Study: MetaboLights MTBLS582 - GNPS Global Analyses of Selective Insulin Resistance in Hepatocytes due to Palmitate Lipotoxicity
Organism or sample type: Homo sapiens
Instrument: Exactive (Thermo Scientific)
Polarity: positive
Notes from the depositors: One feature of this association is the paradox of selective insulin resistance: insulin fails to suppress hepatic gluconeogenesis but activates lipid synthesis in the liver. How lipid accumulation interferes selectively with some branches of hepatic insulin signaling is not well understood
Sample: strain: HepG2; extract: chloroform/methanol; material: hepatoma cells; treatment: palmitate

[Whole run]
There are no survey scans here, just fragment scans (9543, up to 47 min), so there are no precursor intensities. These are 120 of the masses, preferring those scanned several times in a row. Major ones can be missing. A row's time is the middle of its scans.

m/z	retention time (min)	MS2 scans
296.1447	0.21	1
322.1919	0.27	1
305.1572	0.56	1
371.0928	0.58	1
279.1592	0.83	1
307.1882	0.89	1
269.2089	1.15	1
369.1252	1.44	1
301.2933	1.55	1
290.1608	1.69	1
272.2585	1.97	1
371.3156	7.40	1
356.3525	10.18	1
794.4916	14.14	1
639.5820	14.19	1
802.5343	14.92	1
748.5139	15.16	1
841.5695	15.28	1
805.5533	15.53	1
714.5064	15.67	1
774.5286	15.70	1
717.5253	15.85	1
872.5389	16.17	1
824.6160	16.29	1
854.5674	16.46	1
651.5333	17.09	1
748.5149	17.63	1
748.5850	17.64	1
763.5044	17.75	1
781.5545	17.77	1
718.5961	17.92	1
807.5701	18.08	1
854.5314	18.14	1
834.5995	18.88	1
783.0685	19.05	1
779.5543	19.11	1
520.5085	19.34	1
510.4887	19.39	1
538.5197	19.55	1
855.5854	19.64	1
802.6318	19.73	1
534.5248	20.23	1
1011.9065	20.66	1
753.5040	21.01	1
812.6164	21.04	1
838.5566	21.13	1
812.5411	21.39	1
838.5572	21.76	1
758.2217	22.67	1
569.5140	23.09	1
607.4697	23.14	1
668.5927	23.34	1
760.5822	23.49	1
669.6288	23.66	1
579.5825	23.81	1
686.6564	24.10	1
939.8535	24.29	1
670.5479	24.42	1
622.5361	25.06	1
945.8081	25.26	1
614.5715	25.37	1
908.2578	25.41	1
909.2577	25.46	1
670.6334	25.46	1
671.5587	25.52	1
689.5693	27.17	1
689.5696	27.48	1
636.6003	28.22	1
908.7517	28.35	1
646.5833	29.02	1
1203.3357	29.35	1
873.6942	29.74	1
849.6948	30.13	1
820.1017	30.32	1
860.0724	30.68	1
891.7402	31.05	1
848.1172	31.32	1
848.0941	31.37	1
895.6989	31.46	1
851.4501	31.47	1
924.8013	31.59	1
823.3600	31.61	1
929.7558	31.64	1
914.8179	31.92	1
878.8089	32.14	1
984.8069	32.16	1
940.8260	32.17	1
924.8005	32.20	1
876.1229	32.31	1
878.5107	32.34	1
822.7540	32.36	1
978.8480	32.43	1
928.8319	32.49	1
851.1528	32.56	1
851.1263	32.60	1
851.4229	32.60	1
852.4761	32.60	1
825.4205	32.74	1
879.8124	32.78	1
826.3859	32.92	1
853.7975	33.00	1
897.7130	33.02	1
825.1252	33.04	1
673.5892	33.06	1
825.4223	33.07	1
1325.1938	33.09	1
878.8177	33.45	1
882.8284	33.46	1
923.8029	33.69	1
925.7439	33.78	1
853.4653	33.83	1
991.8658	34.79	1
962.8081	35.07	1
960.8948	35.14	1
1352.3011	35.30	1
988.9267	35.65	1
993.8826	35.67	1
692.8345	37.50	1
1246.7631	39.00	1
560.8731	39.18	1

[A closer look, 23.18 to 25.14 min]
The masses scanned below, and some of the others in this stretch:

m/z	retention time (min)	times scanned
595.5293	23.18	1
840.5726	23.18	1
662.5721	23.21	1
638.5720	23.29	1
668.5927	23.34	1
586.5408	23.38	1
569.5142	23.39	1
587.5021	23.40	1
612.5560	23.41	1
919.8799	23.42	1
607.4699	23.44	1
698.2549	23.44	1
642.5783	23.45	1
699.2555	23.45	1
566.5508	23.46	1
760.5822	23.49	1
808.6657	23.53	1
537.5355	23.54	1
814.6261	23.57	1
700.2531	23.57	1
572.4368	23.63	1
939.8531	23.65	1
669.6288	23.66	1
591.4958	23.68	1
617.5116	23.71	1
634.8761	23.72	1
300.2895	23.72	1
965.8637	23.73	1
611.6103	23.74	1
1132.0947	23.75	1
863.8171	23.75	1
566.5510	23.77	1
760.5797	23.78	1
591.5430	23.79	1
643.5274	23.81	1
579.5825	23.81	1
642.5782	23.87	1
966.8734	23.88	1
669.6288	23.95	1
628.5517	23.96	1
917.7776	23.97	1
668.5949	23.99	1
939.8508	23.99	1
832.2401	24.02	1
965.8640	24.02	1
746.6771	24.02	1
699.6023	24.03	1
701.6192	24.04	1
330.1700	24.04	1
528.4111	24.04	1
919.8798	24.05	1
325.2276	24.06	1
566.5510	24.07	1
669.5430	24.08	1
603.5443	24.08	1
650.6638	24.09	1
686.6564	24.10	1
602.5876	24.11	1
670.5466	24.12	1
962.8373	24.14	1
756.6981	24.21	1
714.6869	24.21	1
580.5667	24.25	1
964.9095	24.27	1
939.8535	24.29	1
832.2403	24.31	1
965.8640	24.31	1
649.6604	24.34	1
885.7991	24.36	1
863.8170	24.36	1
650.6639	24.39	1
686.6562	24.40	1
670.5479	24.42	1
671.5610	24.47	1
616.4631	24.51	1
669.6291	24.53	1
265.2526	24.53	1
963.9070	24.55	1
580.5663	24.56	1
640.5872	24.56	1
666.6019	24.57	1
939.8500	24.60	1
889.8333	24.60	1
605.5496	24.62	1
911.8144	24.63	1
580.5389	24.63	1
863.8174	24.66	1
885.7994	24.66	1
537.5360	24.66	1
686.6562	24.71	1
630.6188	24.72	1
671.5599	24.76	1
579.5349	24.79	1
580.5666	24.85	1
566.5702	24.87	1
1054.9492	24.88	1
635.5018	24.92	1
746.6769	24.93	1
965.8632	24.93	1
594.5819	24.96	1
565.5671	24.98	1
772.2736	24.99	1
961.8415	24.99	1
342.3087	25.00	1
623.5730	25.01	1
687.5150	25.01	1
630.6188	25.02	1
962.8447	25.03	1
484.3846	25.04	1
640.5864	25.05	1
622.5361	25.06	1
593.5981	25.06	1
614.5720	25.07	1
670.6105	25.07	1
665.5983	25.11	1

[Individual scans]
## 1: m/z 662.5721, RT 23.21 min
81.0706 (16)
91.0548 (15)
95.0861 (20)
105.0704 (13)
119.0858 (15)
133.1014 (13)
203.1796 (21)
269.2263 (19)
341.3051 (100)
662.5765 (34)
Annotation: DG 18:0_20:4, C41H72O5, [M+NH4]+ (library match).
Fragment ions: 91.0548: C7H7+; 95.0861: C7H11+; 105.0704: C8H9+; 119.0858: C9H11+; 133.1014: C10H13+; 203.1796: C15H23+; 662.5765: precursor

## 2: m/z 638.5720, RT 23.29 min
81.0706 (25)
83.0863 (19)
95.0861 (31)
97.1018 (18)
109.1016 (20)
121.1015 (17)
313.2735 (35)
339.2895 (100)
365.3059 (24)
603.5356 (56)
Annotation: The ion is C39H76NO5+. Estimated probability 1.00.
Fragment ions: 81.0706: C6H9+; 83.0863: C6H11+; 95.0861: C7H11+; 97.1018: C7H13+; 109.1016: C8H13+; 121.1015: C9H13+; 365.3059: C23H41O3+; 603.5356: C39H71O4+ loss of H2O + NH3

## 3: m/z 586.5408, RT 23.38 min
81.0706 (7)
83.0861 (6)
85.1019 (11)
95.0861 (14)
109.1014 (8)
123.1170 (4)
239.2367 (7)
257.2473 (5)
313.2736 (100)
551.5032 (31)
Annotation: Level 3: DG 16:0_16:0 | C35H68O5 | [M+NH4]+.
Fragment ions: 81.0706: C6H9+; 83.0861: C6H11+; 85.1019: C6H13+; 95.0861: C7H11+; 109.1014: C8H13+; 123.1170: C9H15+

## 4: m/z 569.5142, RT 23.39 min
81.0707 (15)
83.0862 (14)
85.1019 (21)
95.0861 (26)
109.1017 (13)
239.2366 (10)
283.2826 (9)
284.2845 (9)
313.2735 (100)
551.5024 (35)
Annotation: Appears at about the same time as scan 3, and together they fit one molecule, C35H68O5, as [M+NH4]+ there and [M+H]+ here. The ion is then C35H69O5+.

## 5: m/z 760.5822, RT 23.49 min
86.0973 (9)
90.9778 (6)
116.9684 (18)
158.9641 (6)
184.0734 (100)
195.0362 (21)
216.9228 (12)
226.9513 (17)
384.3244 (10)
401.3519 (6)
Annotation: Level 3: PC 34:1 | C42H82NO8P | [M+H]+.
Fragment ions: 86.0973: C5H12N+; 184.0734: C5H15NO4P+

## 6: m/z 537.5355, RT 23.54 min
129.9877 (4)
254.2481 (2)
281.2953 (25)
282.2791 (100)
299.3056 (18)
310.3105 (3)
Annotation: The ion is C34H69N2O2+.

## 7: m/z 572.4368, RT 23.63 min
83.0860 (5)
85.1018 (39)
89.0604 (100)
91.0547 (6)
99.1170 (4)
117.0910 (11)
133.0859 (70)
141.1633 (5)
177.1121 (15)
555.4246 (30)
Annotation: Likely formula C28H58O10 ([M+NH4]+, ion C28H62NO10+). Estimated probability 0.97.
Fragment ions: 83.0860: C6H11+; 85.1018: C6H13+; 89.0604: C4H9O2+; 91.0547: C7H7+; 117.0910: C6H13O2+; 133.0859: C6H13O3+; 177.1121: C8H17O4+
Candidates for C28H58O10 [M+NH4]+, with the chance of each: 41% CCCCCCCCCCOCCOCCOCCOCCOCCOCCOCCOCCOCCO; 5% CC(C)CCCCCCCOCCOCCOCCOCCOCCOCCOCCOCCOCCO; 54% something else

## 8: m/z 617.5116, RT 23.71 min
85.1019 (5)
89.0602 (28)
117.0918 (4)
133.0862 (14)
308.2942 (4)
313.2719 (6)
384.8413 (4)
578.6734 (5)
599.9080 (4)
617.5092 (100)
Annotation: By mass alone: 133.0862 C6H13O3+, 117.0918 C6H13O2+, 89.0602 C4H9O2+, 85.1019 C6H13+. No confident formula. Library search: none.

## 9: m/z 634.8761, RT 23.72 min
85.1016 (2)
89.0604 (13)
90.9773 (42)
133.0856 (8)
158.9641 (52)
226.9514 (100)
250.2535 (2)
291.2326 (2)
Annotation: Likely salt cluster ion. Estimated probability 0.80.

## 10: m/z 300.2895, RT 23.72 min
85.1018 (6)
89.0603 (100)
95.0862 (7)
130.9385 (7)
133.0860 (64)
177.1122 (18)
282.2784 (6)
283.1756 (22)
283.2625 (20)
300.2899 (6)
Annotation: The ion is C18H38NO2+. Possibly formed in the source.

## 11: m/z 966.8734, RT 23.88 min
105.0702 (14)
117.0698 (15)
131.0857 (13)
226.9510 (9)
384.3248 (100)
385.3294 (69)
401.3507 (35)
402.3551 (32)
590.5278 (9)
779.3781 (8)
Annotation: By mass alone: 131.0857 C10H11+, 117.0698 C9H9+, 105.0702 C8H9+. No confident formula. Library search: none.

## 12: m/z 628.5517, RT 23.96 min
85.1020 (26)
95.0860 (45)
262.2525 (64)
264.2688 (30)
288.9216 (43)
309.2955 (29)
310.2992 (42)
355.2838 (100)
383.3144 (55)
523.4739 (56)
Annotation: The ion is C37H74NO6+.

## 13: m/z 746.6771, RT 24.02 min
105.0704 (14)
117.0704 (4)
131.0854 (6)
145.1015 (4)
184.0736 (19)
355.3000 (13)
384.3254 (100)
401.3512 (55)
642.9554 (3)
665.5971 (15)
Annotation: By mass alone: 105.0704 C8H9+. Candidate ion formulas, none certain: C46H88N3O4+, score 0.43. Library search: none.

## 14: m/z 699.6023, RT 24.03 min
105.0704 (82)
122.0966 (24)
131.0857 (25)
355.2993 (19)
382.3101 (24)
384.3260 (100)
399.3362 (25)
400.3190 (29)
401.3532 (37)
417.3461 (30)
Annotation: Best ion formula, uncertain: C44H79N2O4+. Estimated probability 0.64.
Fragment ions: 105.0704: C8H9+; 122.0966: C8H12N+; 131.0857: C10H11+; 401.3532: C26H45N2O+
Candidates for C44H78N2O4 [M+H]+, with the chance of each: 15% CCCCCCC(O)CC=CCCCCCCCC(=O)NCc1cccc(CNC(=O)CCCCCCCCCCC(O)CCCCCC)c1 (in silico); 85% something else

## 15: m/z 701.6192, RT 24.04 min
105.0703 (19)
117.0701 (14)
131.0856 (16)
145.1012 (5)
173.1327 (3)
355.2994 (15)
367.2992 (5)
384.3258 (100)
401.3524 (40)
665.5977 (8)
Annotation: Best ion formula, uncertain: C44H81N2O4+. Estimated probability 0.67.
Fragment ions: 105.0703: C8H9+; 117.0701: C9H9+; 131.0856: C10H11+; 145.1012: C11H13+
Candidates for C44H80N2O4 [M+H]+, with the chance of each: 42% CCCCCCC(O)CCCCCCCCCCC(=O)NCc1cccc(CNC(=O)CCCCCCCCCCC(O)CCCCCC)c1; 58% something else

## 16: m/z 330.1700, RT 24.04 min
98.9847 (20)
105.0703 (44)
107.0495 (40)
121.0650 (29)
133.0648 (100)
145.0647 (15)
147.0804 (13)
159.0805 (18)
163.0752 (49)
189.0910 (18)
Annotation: Tentatively c1cc(OCC2CO2)ccc1Cc1ccc(OCC2CO2)cc1 or a related isomer (C19H20O4, [M+NH4]+). Estimated probability 0.57.
Fragment ions: 105.0703: C8H9+; 107.0495: C7H7O+; 121.0650: C8H9O+; 133.0648: C9H9O+; 145.0647: C10H9O+; 147.0804: C10H11O+; 159.0805: C11H11O+; 163.0752: C10H11O2+; 189.0910: C12H13O2+
Candidates for C19H20O4 [M+NH4]+, with the chance of each: 18% c1cc(OCC2CO2)ccc1Cc1ccc(OCC2CO2)cc1; 12% c1ccc(OCC2CO2)c(Cc2ccccc2OCC2CO2)c1; 7% c1ccc(OCC2CO2)c(Cc2ccc(OCC3CO3)cc2)c1; 63% something else

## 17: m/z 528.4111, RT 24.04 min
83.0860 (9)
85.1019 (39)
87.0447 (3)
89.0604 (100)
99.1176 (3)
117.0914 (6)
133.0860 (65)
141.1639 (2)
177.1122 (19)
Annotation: Tentatively CCCCCCCCCCOCCOCCOCCOCCOCCOCCOCCOCCO or a related isomer (C26H54O9, [M+NH4]+). Estimated probability 0.52.
Fragment ions: 83.0860: C6H11+; 85.1019: C6H13+; 89.0604: C4H9O2+; 117.0914: C6H13O2+; 133.0860: C6H13O3+; 177.1122: C8H17O4+
Candidates for C26H54O9 [M+NH4]+, with the chance of each: 47% CCCCCCCCCCOCCOCCOCCOCCOCCOCCOCCOCCO; 8% CC(C)CCCCCCCOCCOCCOCCOCCOCCOCCOCCOCCO; 4% CCCCCC(CCC)COCCOCCOCCOCCOCCOCCOCCOCCO; 41% something else

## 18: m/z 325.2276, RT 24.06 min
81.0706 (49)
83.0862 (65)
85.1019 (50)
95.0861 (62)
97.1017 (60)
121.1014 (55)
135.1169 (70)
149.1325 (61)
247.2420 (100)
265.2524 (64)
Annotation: The ion is C21H29N2O+. Estimated probability 0.93.
Fragment ions: 81.0706: C6H9+; 83.0862: C6H11+; 85.1019: C6H13+; 95.0861: C7H11+; 97.1017: C7H13+; 121.1014: C9H13+; 135.1169: C10H15+; 149.1325: C11H17+

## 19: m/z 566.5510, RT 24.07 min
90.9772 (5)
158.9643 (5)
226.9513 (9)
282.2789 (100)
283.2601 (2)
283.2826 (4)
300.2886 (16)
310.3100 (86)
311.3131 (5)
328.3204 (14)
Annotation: Best ion formula, uncertain: C36H72NO3+. This scan alone may not settle the call.

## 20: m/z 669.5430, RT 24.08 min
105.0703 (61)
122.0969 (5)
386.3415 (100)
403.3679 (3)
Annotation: By mass alone: 122.0969 C8H12N+, 105.0703 C8H9+. No confident formula. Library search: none.

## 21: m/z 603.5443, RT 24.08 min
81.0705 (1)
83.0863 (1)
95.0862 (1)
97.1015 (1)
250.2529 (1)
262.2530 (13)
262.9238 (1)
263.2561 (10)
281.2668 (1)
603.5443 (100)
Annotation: Best ion formula, uncertain: C36H72N2NaO3+. Another ion of the same compound would help confirm this.

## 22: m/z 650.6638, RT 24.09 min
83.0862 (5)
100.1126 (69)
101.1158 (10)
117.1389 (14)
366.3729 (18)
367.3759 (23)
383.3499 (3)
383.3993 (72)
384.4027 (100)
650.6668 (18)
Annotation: The ion is C42H85N2O2+. What was isolated is the M+1 isotope of that ion.

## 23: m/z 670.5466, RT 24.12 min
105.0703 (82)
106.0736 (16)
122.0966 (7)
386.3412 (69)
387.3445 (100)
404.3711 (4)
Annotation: By mass alone: 122.0966 C8H12N+, 105.0703 C8H9+. No confident formula. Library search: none.

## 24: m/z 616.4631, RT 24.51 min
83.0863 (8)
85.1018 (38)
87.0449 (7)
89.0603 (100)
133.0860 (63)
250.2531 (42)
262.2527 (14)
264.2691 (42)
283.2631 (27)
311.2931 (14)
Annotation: The ion is C30H66NO11+. Estimated probability 0.99.
Fragment ions: 83.0863: C6H11+; 85.1018: C6H13+; 87.0449: C4H7O2+; 89.0603: C4H9O2+; 133.0860: C6H13O3+; 250.2531: C17H32N+; 264.2691: C18H34N+

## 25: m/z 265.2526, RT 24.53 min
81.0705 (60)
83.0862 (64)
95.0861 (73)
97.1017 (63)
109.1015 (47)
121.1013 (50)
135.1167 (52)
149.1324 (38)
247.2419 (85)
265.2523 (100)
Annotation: The ion is C18H33O+. Estimated probability 1.00.
Fragment ions: 81.0705: C6H9+; 83.0862: C6H11+; 95.0861: C7H11+; 97.1017: C7H13+; 109.1015: C8H13+; 121.1013: C9H13+; 135.1167: C10H15+; 149.1324: C11H17+; 265.2523: precursor

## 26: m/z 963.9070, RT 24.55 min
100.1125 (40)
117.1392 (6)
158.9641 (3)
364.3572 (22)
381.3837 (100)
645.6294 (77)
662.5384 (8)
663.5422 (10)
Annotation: By mass alone: 117.1392 C6H17N2+, 100.1125 C6H14N+. No confident formula. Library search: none.

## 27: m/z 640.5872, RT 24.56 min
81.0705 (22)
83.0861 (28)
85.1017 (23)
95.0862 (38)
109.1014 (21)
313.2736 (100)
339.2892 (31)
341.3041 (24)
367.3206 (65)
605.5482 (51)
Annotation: The ion is C39H78NO5+.

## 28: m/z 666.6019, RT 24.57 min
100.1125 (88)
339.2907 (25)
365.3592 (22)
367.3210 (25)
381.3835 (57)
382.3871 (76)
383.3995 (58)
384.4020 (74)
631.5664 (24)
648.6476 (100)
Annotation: Level 4: C41H80NO5+.
Fragment ions: 100.1125: C6H14N+; 339.2907: C21H39O3+; 367.3210: C23H43O3+

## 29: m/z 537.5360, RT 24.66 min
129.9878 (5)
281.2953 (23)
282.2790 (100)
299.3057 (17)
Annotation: The ion is C34H69N2O2+.

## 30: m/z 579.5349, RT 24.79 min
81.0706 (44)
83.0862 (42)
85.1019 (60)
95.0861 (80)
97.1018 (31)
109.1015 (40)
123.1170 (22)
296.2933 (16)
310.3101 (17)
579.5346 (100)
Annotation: The ion is C37H71O4+. Estimated probability 0.99. Likely class: Glycerolipids.
Fragment ions: 81.0706: C6H9+; 83.0862: C6H11+; 85.1019: C6H13+; 95.0861: C7H11+; 97.1018: C7H13+; 109.1015: C8H13+; 123.1170: C9H15+; 579.5346: precursor

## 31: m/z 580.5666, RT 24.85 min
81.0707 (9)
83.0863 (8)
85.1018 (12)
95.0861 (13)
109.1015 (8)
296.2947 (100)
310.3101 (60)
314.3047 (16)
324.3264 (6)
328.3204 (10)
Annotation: The ion is C37H74NO3+.

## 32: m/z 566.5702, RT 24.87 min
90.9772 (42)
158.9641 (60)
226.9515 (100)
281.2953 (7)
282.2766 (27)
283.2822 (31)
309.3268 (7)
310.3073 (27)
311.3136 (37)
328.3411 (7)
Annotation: The ion is C36H73N2O2+. What was isolated is the M+1 isotope of that ion.

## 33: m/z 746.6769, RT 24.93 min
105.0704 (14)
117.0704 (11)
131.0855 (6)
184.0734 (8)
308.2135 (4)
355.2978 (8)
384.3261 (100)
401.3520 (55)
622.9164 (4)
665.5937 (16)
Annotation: By mass alone: 117.0704 C9H9+, 105.0704 C8H9+. Candidate ion formulas, none certain: C46H88N3O4+, score 0.46. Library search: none.

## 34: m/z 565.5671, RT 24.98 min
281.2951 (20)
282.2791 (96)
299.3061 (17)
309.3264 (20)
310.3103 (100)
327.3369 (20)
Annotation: The ion is C36H73N2O2+.

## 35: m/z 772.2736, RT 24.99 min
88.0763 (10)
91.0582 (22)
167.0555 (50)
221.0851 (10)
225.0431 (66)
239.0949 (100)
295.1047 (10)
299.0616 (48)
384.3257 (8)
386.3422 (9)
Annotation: Likely siloxane background ion. Estimated probability 0.95.

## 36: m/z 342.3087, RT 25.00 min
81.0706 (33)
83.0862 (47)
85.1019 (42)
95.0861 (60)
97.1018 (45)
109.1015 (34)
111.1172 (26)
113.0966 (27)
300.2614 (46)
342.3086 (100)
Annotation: By mass alone: 113.0966 C7H13O+, 111.1172 C8H15+, 109.1015 C8H13+, 97.1018 C7H13+, 95.0861 C7H11+, 85.1019 C6H13+, 83.0862 C6H11+, 81.0706 C6H9+. No confident formula. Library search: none.

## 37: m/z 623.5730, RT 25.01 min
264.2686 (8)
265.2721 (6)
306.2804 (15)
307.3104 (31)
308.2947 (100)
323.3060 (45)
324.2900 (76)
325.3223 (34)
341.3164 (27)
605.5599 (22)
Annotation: Likely formula C38H74N2O4 ([M+H]+, ion C38H75N2O4+).

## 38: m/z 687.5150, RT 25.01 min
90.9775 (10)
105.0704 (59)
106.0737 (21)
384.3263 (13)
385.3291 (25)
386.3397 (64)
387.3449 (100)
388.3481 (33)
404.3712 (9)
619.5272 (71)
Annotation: By mass alone: 105.0704 C8H9+. No confident formula. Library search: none.

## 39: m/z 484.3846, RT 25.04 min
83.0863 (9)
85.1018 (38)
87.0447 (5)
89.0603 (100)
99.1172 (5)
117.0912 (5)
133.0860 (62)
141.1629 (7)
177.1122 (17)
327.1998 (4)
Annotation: Tentatively CCCCCCCCCCOCCOCCOCCOCCOCCOCCOCCO or a related isomer (C24H50O8, [M+NH4]+). Estimated probability 0.54.
Fragment ions: 83.0863: C6H11+; 85.1018: C6H13+; 87.0447: C4H7O2+; 89.0603: C4H9O2+; 99.1172: C7H15+; 117.0912: C6H13O2+; 133.0860: C6H13O3+; 177.1122: C8H17O4+

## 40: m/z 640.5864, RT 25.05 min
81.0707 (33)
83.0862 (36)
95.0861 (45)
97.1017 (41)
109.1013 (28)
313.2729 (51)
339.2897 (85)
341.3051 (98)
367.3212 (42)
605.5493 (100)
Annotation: [M+NH4]+ of DG 36:1, C39H74O5 (rule-based lipid annotation). Only the total of carbons and double bonds is known.
Fragment ions: 81.0707: C6H9+; 83.0862: C6H11+; 95.0861: C7H11+; 97.1017: C7H13+; 109.1013: C8H13+; 339.2897: C21H39O3+; 367.3212: C23H43O3+

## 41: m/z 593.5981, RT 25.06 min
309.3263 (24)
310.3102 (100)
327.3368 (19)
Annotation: The ion is C38H77N2O2+.

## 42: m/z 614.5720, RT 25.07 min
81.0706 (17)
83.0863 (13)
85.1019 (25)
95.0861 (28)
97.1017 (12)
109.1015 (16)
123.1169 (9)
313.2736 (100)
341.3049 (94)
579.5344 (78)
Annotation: Level 3: DG 16:0_18:0 | C37H72O5 | [M+NH4]+.
Fragment ions: 81.0706: C6H9+; 83.0863: C6H11+; 85.1019: C6H13+; 95.0861: C7H11+; 97.1017: C7H13+; 109.1015: C8H13+; 123.1169: C9H15+

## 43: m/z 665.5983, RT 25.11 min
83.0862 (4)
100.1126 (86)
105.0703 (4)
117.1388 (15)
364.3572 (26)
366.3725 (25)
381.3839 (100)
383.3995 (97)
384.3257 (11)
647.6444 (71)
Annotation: By mass alone: 117.1388 C6H17N2+, 100.1126 C6H14N+. No confident formula. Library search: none.

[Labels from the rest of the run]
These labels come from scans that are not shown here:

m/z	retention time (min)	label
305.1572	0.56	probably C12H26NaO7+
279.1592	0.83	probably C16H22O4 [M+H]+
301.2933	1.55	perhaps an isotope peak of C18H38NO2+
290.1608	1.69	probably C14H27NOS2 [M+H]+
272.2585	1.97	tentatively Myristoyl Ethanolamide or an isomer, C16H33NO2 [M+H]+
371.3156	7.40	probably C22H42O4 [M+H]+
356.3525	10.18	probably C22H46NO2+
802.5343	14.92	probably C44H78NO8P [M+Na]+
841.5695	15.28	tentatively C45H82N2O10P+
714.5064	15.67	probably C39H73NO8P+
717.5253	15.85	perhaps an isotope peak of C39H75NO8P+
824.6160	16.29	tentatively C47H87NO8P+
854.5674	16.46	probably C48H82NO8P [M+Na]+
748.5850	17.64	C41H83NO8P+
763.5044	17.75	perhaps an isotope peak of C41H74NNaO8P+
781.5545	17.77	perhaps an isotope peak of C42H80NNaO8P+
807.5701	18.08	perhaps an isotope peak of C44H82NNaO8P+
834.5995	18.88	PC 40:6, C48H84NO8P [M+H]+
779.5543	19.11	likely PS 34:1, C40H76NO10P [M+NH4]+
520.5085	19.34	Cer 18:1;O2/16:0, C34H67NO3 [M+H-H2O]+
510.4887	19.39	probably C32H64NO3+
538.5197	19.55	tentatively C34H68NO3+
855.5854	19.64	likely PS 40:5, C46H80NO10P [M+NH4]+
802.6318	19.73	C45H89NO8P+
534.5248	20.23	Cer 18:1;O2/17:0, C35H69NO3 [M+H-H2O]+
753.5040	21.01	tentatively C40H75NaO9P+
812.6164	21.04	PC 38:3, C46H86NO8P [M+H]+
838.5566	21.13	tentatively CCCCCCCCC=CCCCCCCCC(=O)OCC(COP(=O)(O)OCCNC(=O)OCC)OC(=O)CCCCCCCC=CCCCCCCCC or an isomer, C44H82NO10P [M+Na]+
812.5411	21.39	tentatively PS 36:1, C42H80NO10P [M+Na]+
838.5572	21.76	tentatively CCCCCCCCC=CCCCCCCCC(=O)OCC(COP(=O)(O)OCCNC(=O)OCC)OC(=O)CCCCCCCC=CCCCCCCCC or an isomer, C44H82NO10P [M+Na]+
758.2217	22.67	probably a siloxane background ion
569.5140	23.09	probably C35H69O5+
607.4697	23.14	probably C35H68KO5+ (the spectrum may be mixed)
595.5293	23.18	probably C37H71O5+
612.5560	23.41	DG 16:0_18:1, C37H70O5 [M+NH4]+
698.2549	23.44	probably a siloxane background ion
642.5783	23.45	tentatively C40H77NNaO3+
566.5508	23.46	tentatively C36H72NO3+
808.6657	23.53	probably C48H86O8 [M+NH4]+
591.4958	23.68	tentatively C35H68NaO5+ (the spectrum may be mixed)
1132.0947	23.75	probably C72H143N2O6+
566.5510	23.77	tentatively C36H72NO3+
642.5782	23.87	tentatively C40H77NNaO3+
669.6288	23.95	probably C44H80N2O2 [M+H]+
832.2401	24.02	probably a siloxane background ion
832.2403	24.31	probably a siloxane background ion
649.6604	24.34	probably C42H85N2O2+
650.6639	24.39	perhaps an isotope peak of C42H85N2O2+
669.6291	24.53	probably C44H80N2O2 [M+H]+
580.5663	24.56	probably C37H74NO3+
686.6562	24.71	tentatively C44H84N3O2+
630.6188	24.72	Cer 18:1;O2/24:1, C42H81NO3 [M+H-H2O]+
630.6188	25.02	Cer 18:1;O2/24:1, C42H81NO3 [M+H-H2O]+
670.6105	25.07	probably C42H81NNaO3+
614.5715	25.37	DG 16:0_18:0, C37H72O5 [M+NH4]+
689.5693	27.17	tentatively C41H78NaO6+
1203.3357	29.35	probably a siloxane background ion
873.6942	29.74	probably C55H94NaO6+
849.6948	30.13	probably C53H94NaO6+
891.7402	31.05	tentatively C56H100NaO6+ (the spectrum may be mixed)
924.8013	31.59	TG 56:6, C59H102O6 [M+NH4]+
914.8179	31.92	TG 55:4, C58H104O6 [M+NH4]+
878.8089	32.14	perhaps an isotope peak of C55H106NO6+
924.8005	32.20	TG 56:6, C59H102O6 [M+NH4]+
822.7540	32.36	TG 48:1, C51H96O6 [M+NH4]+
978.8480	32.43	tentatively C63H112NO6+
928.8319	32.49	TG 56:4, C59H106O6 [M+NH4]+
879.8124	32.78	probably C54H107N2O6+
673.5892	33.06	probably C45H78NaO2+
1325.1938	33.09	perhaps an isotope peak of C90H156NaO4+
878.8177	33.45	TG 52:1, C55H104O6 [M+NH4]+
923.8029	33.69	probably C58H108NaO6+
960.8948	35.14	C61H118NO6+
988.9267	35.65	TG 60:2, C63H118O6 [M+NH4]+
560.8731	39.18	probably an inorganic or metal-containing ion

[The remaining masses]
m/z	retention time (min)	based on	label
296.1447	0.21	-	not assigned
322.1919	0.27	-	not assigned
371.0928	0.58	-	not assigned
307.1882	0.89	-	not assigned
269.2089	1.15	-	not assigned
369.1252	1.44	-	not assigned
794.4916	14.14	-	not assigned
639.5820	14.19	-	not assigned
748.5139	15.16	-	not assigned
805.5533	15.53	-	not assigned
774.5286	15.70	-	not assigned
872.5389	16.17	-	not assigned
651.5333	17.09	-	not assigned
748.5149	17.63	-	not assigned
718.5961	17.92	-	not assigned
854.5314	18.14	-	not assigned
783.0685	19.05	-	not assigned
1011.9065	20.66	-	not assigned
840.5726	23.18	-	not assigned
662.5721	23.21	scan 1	putatively DG 18:0_20:4, C41H72O5 [M+NH4]+
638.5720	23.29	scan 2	C39H76NO5+
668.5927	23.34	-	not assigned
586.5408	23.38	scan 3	DG 16:0_16:0, C35H68O5 [M+NH4]+
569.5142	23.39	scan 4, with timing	probably [M+H]+ of the molecule that gives 586.5408 (DG 16:0_16:0)
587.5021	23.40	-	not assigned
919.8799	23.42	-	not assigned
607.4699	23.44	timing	probably [M+K]+ of the molecule that gives 586.5408 (DG 16:0_16:0)
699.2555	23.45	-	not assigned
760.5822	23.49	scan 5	PC 34:1, C42H82NO8P [M+H]+
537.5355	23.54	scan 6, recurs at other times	probably C34H69N2O2+ (perhaps background, or a peak's tail)
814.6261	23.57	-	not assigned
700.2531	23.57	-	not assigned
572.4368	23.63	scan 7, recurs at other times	probably C28H58O10 [M+NH4]+ (perhaps background, or a peak's tail)
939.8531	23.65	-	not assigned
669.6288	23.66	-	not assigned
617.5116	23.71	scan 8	not assigned
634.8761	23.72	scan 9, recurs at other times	probably a salt cluster ion (perhaps background, or a peak's tail)
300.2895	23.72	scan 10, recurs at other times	probably C18H38NO2+ (perhaps background, or a peak's tail)
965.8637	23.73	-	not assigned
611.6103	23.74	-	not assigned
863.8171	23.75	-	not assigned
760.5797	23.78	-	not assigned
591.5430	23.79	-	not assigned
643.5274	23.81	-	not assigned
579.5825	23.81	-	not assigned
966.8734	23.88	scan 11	not assigned
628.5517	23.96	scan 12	probably C37H74NO6+
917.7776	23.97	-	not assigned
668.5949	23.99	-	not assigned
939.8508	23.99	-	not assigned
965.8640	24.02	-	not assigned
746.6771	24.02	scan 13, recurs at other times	not assigned (perhaps background, or a peak's tail)
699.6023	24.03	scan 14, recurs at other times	tentatively C44H79N2O4+ (perhaps background, or a peak's tail)
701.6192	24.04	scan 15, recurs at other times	tentatively C44H81N2O4+ (perhaps background, or a peak's tail)
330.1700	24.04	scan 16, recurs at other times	tentatively c1cc(OCC2CO2)ccc1Cc1ccc(OCC2CO2)cc1 or an isomer, C19H20O4 [M+NH4]+, usually a lab contaminant (perhaps background, or a peak's tail)
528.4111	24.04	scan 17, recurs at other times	tentatively CCCCCCCCCCOCCOCCOCCOCCOCCOCCOCCOCCO or an isomer, C26H54O9 [M+NH4]+, usually a lab contaminant (perhaps background, or a peak's tail)
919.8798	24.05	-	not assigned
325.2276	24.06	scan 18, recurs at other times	C21H29N2O+ (perhaps background, or a peak's tail)
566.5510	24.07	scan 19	tentatively C36H72NO3+
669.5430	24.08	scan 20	not assigned
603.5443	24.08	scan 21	tentatively C36H72N2NaO3+
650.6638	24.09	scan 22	perhaps an isotope peak of C42H85N2O2+
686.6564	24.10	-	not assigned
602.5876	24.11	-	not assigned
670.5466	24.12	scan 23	not assigned
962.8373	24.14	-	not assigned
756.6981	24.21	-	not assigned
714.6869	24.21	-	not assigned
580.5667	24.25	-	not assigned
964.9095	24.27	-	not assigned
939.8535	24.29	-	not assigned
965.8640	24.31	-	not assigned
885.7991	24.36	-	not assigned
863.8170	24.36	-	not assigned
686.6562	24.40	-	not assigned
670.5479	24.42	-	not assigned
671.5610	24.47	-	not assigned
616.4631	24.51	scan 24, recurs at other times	C30H66NO11+ (perhaps background, or a peak's tail)
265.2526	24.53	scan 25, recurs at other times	C18H33O+ (perhaps background, or a peak's tail)
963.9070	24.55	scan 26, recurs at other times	not assigned (perhaps background, or a peak's tail)
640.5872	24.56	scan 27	probably C39H78NO5+
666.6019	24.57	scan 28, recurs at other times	C41H80NO5+ (perhaps background, or a peak's tail)
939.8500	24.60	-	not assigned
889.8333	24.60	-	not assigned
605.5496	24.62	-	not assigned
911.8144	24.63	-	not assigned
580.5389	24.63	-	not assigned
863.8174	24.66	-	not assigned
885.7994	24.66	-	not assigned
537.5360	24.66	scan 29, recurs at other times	probably C34H69N2O2+ (perhaps background, or a peak's tail)
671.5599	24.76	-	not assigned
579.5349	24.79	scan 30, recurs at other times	C37H71O4+ (perhaps background, or a peak's tail)
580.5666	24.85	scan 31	probably C37H74NO3+
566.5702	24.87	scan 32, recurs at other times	perhaps an isotope peak of C36H73N2O2+ (perhaps background, or a peak's tail)
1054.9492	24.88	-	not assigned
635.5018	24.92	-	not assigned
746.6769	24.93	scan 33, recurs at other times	not assigned (perhaps background, or a peak's tail)
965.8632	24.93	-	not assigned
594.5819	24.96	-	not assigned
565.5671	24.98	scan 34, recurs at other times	probably C36H73N2O2+ (perhaps background, or a peak's tail)
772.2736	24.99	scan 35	probably a siloxane background ion
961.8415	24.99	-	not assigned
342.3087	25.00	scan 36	not assigned
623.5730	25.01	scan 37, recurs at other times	probably C38H74N2O4 [M+H]+ (perhaps background, or a peak's tail)
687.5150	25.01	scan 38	not assigned
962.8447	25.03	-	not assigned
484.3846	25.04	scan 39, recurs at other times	tentatively CCCCCCCCCCOCCOCCOCCOCCOCCOCCOCCO or an isomer, C24H50O8 [M+NH4]+, usually a lab contaminant (perhaps background, or a peak's tail)
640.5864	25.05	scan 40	DG 36:1, C39H74O5 [M+NH4]+
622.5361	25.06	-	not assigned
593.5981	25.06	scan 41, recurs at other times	probably C38H77N2O2+ (perhaps background, or a peak's tail)
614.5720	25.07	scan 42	DG 16:0_18:0, C37H72O5 [M+NH4]+
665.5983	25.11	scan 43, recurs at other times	not assigned (perhaps background, or a peak's tail)
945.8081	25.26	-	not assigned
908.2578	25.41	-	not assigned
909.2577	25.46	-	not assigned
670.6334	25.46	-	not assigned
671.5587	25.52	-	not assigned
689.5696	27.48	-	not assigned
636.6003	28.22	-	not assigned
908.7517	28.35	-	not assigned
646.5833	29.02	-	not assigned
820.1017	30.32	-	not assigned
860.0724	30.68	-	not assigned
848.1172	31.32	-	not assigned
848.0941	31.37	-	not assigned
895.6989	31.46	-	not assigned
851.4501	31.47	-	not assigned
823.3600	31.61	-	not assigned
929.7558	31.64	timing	probably [M+Na]+ of the molecule that gives 924.8013 (TG 56:6)
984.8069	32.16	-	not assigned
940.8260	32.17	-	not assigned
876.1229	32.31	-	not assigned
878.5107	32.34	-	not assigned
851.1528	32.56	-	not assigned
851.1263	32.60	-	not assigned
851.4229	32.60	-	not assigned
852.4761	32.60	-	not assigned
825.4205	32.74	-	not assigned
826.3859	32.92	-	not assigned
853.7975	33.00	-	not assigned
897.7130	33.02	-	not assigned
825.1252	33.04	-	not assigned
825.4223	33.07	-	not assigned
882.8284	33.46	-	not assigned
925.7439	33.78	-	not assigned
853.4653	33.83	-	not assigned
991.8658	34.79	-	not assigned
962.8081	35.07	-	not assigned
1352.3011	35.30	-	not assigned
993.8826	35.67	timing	probably [M+Na]+ of the molecule that gives 988.9267 (TG 60:2)
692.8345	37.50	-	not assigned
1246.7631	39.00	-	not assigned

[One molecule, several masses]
- At 23.38 min, 3 masses probably come from one molecule, DG 16:0_16:0 (C35H68O5): 586.5408 [M+NH4]+, 569.5142 [M+H]+ and 607.4699 [M+K]+.
- At 31.59 min, 2 masses probably come from one molecule, TG 56:6 (C59H102O6): 924.8013 [M+NH4]+ and 929.7558 [M+Na]+.
- At 35.65 min, 2 masses probably come from one molecule, TG 60:2 (C63H118O6): 988.9267 [M+NH4]+ and 993.8826 [M+Na]+.